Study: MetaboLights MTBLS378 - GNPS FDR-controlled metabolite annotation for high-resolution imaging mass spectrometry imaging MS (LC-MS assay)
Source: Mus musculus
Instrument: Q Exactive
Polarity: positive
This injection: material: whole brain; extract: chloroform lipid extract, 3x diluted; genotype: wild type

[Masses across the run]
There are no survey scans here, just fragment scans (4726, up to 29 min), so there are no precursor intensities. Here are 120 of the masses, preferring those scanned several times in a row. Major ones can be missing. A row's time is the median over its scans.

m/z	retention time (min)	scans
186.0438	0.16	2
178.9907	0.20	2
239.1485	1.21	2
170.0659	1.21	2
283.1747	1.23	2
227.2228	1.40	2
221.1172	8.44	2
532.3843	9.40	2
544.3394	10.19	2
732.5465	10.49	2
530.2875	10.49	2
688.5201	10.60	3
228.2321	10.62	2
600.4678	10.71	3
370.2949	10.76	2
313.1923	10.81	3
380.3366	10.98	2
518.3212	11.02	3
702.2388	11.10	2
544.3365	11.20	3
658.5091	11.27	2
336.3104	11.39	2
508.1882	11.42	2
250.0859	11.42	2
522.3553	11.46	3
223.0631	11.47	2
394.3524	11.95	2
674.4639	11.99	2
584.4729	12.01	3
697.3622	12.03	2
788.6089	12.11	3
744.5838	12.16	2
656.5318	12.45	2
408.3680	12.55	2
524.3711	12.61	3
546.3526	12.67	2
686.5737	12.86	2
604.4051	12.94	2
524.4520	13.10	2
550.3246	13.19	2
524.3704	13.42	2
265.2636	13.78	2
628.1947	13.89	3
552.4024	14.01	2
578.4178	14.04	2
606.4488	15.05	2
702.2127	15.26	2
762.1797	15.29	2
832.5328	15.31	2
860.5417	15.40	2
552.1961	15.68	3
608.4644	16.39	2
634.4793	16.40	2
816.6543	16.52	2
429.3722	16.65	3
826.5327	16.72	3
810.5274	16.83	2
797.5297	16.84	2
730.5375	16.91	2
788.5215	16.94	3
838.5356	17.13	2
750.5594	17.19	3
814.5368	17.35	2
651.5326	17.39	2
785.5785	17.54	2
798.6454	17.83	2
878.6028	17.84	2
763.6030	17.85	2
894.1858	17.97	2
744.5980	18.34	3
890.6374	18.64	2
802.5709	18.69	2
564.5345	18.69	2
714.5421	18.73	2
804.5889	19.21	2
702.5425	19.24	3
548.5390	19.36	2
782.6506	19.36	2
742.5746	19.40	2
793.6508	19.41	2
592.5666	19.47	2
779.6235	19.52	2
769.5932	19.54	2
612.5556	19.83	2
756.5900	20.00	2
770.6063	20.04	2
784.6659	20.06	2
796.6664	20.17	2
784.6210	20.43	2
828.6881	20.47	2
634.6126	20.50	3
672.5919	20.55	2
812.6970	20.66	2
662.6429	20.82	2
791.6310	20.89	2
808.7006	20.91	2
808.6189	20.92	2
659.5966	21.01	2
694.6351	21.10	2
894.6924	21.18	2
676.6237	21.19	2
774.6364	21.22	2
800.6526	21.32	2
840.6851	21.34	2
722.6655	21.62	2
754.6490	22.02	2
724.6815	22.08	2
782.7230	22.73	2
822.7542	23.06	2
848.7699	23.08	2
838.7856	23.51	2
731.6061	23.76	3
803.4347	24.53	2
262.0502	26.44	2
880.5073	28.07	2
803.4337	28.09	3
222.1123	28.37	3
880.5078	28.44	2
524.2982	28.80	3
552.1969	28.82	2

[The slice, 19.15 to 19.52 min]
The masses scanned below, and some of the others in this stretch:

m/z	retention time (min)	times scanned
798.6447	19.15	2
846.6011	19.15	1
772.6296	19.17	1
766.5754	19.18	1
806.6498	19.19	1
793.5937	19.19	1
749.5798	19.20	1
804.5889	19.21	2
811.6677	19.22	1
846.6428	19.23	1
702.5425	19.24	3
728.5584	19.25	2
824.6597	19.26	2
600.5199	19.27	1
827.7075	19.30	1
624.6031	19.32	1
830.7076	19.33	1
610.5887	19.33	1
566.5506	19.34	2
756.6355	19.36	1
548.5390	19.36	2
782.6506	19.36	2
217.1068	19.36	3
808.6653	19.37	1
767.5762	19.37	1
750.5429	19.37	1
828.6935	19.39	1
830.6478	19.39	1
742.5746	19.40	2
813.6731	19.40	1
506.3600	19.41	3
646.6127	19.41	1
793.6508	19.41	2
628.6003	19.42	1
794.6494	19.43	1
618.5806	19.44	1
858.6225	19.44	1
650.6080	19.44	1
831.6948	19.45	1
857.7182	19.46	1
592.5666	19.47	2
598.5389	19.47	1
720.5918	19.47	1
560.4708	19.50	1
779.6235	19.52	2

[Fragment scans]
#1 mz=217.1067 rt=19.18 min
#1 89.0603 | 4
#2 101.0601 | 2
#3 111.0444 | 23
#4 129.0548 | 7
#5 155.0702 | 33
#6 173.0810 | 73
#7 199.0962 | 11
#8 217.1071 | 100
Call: Tentatively Lactone G (AA-DEG), O=C1CCCCC(=O)OCCOCCO1 (C10H16O5, [M+H]+). This scan alone may not settle the call.
Chance of each structure for C10H16O5 [M+H]+:
Lactone G (AA-DEG), O=C1CCCCC(=O)OCCOCCO1 0.57
not listed 0.43
Peaks:
89.0603 C4H9O2+
111.0444 C6H7O2+
129.0548 C6H9O3+
155.0702 C8H11O3+
173.0810 C8H13O4+
199.0962 C10H15O4+
217.1071 C10H17O5+ precursor

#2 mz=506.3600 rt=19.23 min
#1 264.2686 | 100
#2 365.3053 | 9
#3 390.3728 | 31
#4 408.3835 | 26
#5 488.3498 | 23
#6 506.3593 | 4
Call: [M+H]+ of CerP 26:1;O2, C26H52NO6P.
Peaks:
264.2686 C18H34N+
365.3053 C23H41O3+
408.3835 C26H50NO2+
488.3498 C26H51NO5P+
506.3593 C26H53NO6P+ precursor

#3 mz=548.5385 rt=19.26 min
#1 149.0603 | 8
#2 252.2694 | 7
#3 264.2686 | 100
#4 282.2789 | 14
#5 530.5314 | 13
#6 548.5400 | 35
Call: Composition C36H70NO2+; not identified further.
Peaks:
252.2694 C17H34N+
264.2686 C18H34N+
282.2789 C18H36NO+
530.5314 C36H68NO+
548.5400 C36H70NO2+ precursor

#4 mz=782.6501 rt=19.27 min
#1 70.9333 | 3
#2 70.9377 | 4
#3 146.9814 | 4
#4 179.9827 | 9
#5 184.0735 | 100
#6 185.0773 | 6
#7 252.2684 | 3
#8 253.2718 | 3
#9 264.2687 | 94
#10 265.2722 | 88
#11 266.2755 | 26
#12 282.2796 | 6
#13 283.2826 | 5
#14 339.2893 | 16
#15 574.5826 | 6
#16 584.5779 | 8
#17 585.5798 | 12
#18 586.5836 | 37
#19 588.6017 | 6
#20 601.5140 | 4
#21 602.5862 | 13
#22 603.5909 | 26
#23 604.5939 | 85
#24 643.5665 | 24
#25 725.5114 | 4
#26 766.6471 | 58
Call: Level 3: HexCer 18:1;O2/22:1 | C46H87NO8 | [M+H]+.
Peaks:
264.2687 C18H34N+
282.2796 C18H36NO+
339.2893 C21H39O3+
584.5779 C40H74NO+
585.5798 C37H77O4+
602.5862 C40H76NO2+
604.5939 C44H76+•

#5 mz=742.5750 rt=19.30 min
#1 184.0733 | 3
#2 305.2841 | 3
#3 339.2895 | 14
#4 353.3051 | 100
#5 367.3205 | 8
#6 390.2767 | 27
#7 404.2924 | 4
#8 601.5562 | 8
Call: Likely formula C42H80NO7P ([M+H]+, ion C42H81NO7P+).
Peaks:
339.2895 C21H39O3+
353.3051 C22H41O3+
367.3205 C23H43O3+
390.2767 C20H41NO4P+
601.5562 C40H73O3+

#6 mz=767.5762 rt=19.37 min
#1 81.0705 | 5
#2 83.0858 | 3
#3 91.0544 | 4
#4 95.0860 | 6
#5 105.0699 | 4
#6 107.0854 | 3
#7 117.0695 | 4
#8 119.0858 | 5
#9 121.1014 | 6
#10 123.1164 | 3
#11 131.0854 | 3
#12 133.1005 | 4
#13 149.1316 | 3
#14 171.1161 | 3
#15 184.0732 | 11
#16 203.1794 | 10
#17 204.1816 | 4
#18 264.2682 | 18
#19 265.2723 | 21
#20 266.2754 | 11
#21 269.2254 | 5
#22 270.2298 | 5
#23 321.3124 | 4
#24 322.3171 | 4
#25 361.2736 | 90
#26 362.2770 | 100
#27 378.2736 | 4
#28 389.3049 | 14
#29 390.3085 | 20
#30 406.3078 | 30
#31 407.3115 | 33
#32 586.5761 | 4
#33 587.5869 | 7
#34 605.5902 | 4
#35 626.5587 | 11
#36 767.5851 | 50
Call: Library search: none. No confident formula. Neutral losses: C2H8NO4P to 626.5587. Small ions: 121.1014 C9H13+, 119.0858 C9H11+, 95.0860 C7H11+.

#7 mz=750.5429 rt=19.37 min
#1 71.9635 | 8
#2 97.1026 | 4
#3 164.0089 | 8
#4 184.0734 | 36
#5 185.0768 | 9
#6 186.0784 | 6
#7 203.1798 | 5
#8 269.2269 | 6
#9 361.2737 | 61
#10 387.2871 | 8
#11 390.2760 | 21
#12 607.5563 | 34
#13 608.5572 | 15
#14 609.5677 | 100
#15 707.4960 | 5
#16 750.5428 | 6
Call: Tentative composition C43H77NO7P+.

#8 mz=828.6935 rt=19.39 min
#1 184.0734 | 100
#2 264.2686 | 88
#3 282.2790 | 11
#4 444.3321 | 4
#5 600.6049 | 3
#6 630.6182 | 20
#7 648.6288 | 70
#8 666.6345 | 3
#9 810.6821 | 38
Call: [M+H]+ of HexCer 42:1;O3, C48H93NO9; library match, given at the level the spectrum supports. Compound class: hexosylceramide.
Peaks:
264.2686 C18H34N+
630.6182 C42H80NO2+
810.6821 C48H92NO8+

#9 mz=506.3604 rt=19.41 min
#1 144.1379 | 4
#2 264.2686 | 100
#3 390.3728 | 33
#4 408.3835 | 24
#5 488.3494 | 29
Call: Likely the lipid CerP 26:1;O2 (C26H52NO6P, [M+H]+).
Peaks:
264.2686 C18H34N+
408.3835 C26H50NO2+
488.3494 C26H51NO5P+

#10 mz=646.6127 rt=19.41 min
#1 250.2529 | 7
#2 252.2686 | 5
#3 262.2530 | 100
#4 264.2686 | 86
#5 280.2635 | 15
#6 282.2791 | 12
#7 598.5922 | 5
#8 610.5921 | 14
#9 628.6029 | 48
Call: ceramide; Cer 42:3;O2; C42H79NO3; [M+H]+.
Peaks:
250.2529 C17H32N+
252.2686 C17H34N+
262.2530 C18H32N+
264.2686 C18H34N+
280.2635 C18H34NO+
282.2791 C18H36NO+
598.5922 C41H76NO+
610.5921 C42H76NO+
628.6029 C42H78NO2+

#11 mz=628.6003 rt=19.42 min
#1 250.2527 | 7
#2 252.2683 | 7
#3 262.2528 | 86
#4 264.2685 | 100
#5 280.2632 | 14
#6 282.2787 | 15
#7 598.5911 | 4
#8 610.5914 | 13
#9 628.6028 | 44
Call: Comes out with scan 10, and together they fit one molecule, C42H79NO3, as [M+H]+ there and [M+H-H2O]+ here. That would make the ion C42H78NO2+.
Peaks:
250.2527 C17H32N+
252.2683 C17H34N+
262.2528 C18H32N+
264.2685 C18H34N+
280.2632 C18H34NO+
282.2787 C18H36NO+
598.5911 C41H76NO+
610.5914 C42H76NO+
628.6028 C42H78NO2+ precursor

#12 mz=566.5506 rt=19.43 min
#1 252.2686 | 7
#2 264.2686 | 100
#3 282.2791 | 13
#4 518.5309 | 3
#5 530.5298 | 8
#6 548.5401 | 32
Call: Lipid: Cer 18:1;O2/18:0 (C36H71NO3, [M+H]+).
Peaks:
252.2686 C17H34N+
264.2686 C18H34N+
282.2791 C18H36NO+
530.5298 C36H68NO+
548.5401 C36H70NO2+

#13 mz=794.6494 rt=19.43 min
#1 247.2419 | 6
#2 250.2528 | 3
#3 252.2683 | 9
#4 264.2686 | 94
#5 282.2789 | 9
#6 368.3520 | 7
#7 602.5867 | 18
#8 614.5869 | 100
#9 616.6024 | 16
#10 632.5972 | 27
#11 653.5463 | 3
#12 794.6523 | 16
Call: HexCer 18:1;O2/23:2, C47H87NO8, [M+H]+; hexosylceramide by its class-specific fragments.
Peaks:
247.2419 C18H31+
252.2683 C17H34N+
264.2686 C18H34N+
282.2789 C18H36NO+
368.3520 C23H46NO2+
602.5867 C40H76NO2+
614.5869 C41H76NO2+
616.6024 C41H78NO2+
632.5972 C41H78NO3+
794.6523 C47H88NO8+ precursor

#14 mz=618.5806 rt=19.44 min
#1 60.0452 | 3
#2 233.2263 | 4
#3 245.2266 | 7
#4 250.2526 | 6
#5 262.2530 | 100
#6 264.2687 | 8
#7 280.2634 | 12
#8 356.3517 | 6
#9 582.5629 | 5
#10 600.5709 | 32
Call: A weak lead: Cer 40:3;O2, C40H75NO3, [M+H]+.
Peaks:
233.2263 C17H29+
245.2266 C18H29+
250.2526 C17H32N+
262.2530 C18H32N+
264.2687 C18H34N+
280.2634 C18H34NO+
356.3517 C22H46NO2+
582.5629 C40H72NO+
600.5709 C40H74NO2+

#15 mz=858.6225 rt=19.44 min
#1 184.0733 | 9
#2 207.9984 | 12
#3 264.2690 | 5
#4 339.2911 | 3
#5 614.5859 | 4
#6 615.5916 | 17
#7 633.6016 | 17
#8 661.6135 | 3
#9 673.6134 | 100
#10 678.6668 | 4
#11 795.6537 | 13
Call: Lipid: PS 41:2 (C47H88NO10P, [M+H]+).
Peaks:
264.2690 C18H34N+
614.5859 C41H76NO2+
615.5916 C38H79O5+
673.6134 C44H81O4+

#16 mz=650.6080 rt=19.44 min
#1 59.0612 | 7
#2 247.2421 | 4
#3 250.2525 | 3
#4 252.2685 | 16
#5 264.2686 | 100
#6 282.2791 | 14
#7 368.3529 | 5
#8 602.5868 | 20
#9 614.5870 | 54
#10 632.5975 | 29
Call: A weak lead: Cer 41:2;O3, C41H79NO4, [M+H]+.
Peaks:
247.2421 C18H31+
252.2685 C17H34N+
264.2686 C18H34N+
282.2791 C18H36NO+
368.3529 C23H46NO2+
602.5868 C40H76NO2+
614.5870 C41H76NO2+
632.5975 C41H78NO3+

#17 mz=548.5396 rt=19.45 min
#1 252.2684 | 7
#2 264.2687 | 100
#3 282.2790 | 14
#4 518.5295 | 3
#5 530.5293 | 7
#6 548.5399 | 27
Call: Elutes with scan 12, and the two masses fit one molecule, C36H71NO3, as [M+H]+ there and [M+H-H2O]+ here. That would make the ion C36H70NO2+.
Peaks:
252.2684 C17H34N+
264.2687 C18H34N+
282.2790 C18H36NO+
530.5293 C36H68NO+
548.5399 C36H70NO2+ precursor

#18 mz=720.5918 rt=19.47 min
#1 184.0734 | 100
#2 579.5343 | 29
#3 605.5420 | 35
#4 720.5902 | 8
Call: Likely the lipid PC O-32:0 (C40H82NO7P, [M+H]+).
Peaks:
579.5343 C37H71O4+
720.5902 C40H83NO7P+ precursor

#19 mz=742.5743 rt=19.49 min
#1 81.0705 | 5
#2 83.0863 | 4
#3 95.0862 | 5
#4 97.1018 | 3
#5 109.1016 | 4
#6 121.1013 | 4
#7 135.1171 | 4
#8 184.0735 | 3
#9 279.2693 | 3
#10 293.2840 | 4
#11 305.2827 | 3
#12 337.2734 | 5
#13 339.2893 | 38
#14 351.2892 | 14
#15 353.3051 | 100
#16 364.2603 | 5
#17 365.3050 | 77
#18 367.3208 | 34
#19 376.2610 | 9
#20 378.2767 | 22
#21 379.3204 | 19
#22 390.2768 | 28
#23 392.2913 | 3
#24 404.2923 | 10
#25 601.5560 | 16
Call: Elutes with scan 18, and together they fit one molecule, C40H82NO7P, as [M+H]+ there and [M+Na]+ here. From this scan alone: Likely formula C42H80NO7P ([M+H]+, ion C42H81NO7P+). Likely class: Glycerophospholipids.
Peaks:
81.0705 C6H9+
95.0862 C7H11+
109.1016 C8H13+
121.1013 C9H13+
135.1171 C10H15+
293.2840 C20H37O+
337.2734 C21H37O3+
339.2893 C21H39O3+
351.2892 C22H39O3+
353.3051 C22H41O3+
364.2603 C18H39NO4P+
365.3050 C23H41O3+
367.3208 C23H43O3+
376.2610 C19H39NO4P+
378.2767 C19H41NO4P+
379.3204 C24H43O3+
390.2768 C20H41NO4P+
404.2923 C21H43NO4P+
601.5560 C40H73O3+

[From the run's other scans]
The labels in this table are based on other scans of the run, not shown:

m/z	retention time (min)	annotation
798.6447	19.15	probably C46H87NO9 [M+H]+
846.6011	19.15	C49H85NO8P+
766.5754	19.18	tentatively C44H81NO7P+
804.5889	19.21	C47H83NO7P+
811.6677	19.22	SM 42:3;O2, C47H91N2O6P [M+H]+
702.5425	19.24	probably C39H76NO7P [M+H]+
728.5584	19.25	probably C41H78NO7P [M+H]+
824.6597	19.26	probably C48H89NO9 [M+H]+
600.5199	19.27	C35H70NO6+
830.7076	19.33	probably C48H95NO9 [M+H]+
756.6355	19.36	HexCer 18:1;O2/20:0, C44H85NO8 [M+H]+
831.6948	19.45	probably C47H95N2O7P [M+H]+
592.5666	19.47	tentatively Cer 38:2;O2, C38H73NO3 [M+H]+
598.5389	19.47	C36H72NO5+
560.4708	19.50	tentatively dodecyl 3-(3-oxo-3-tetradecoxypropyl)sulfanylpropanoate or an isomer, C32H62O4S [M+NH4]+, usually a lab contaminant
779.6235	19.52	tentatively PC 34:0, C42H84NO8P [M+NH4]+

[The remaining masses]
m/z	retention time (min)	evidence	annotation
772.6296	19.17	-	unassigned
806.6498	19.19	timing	probably [M+H-H2O]+ of the molecule that gives 824.6597 (C48H89NO9)
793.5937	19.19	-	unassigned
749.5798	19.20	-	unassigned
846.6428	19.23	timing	probably [M+Na]+ of the molecule that gives 824.6597 (C48H89NO9)
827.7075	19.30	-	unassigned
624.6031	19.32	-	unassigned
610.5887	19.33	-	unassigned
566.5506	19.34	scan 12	Cer 18:1;O2/18:0, C36H71NO3 [M+H]+
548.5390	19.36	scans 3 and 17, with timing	probably [M+H-H2O]+ of the molecule that gives 566.5506 (Cer 18:1;O2/18:0)
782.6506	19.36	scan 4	HexCer 18:1;O2/22:1, C46H87NO8 [M+H]+
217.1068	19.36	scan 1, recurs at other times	tentatively Lactone G (AA-DEG), C10H16O5 [M+H]+, usually a lab contaminant (perhaps background, or a peak's tail)
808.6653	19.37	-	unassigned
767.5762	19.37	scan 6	unassigned
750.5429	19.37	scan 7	tentatively C43H77NO7P+
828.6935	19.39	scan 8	putatively HexCer 42:1;O3, C48H93NO9 [M+H]+
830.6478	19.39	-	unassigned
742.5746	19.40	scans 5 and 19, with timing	probably C42H80NO7P [M+H]+, though it may just be [M+Na]+ of the molecule that gives 720.5918 (likely PC O-32:0)
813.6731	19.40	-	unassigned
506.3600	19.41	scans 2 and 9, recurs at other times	CerP 26:1;O2, C26H52NO6P [M+H]+ (perhaps background, or a peak's tail)
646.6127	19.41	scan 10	Cer 42:3;O2, C42H79NO3 [M+H]+
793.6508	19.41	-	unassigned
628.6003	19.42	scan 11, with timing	probably [M+H-H2O]+ of the molecule that gives 646.6127 (Cer 42:3;O2)
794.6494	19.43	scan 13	HexCer 18:1;O2/23:2, C47H87NO8 [M+H]+
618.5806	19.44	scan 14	tentatively Cer 40:3;O2, C40H75NO3 [M+H]+
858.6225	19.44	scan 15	PS 41:2, C47H88NO10P [M+H]+
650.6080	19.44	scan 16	tentatively Cer 41:2;O3, C41H79NO4 [M+H]+
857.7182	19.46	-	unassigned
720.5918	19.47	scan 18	likely PC O-32:0, C40H82NO7P [M+H]+

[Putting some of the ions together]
- At 19.26 min, 3 masses probably come from one molecule, C48H89NO9: 824.6597 [M+H]+, 846.6428 [M+Na]+ and 806.6498 [M+H-H2O]+.
- At 19.34 min, 2 masses probably come from one molecule, Cer 18:1;O2/18:0 (C36H71NO3): 566.5506 [M+H]+ and 548.5390 [M+H-H2O]+.
- At 19.41 min, 2 masses probably come from one molecule, Cer 42:3;O2 (C42H79NO3): 646.6127 [M+H]+ and 628.6003 [M+H-H2O]+.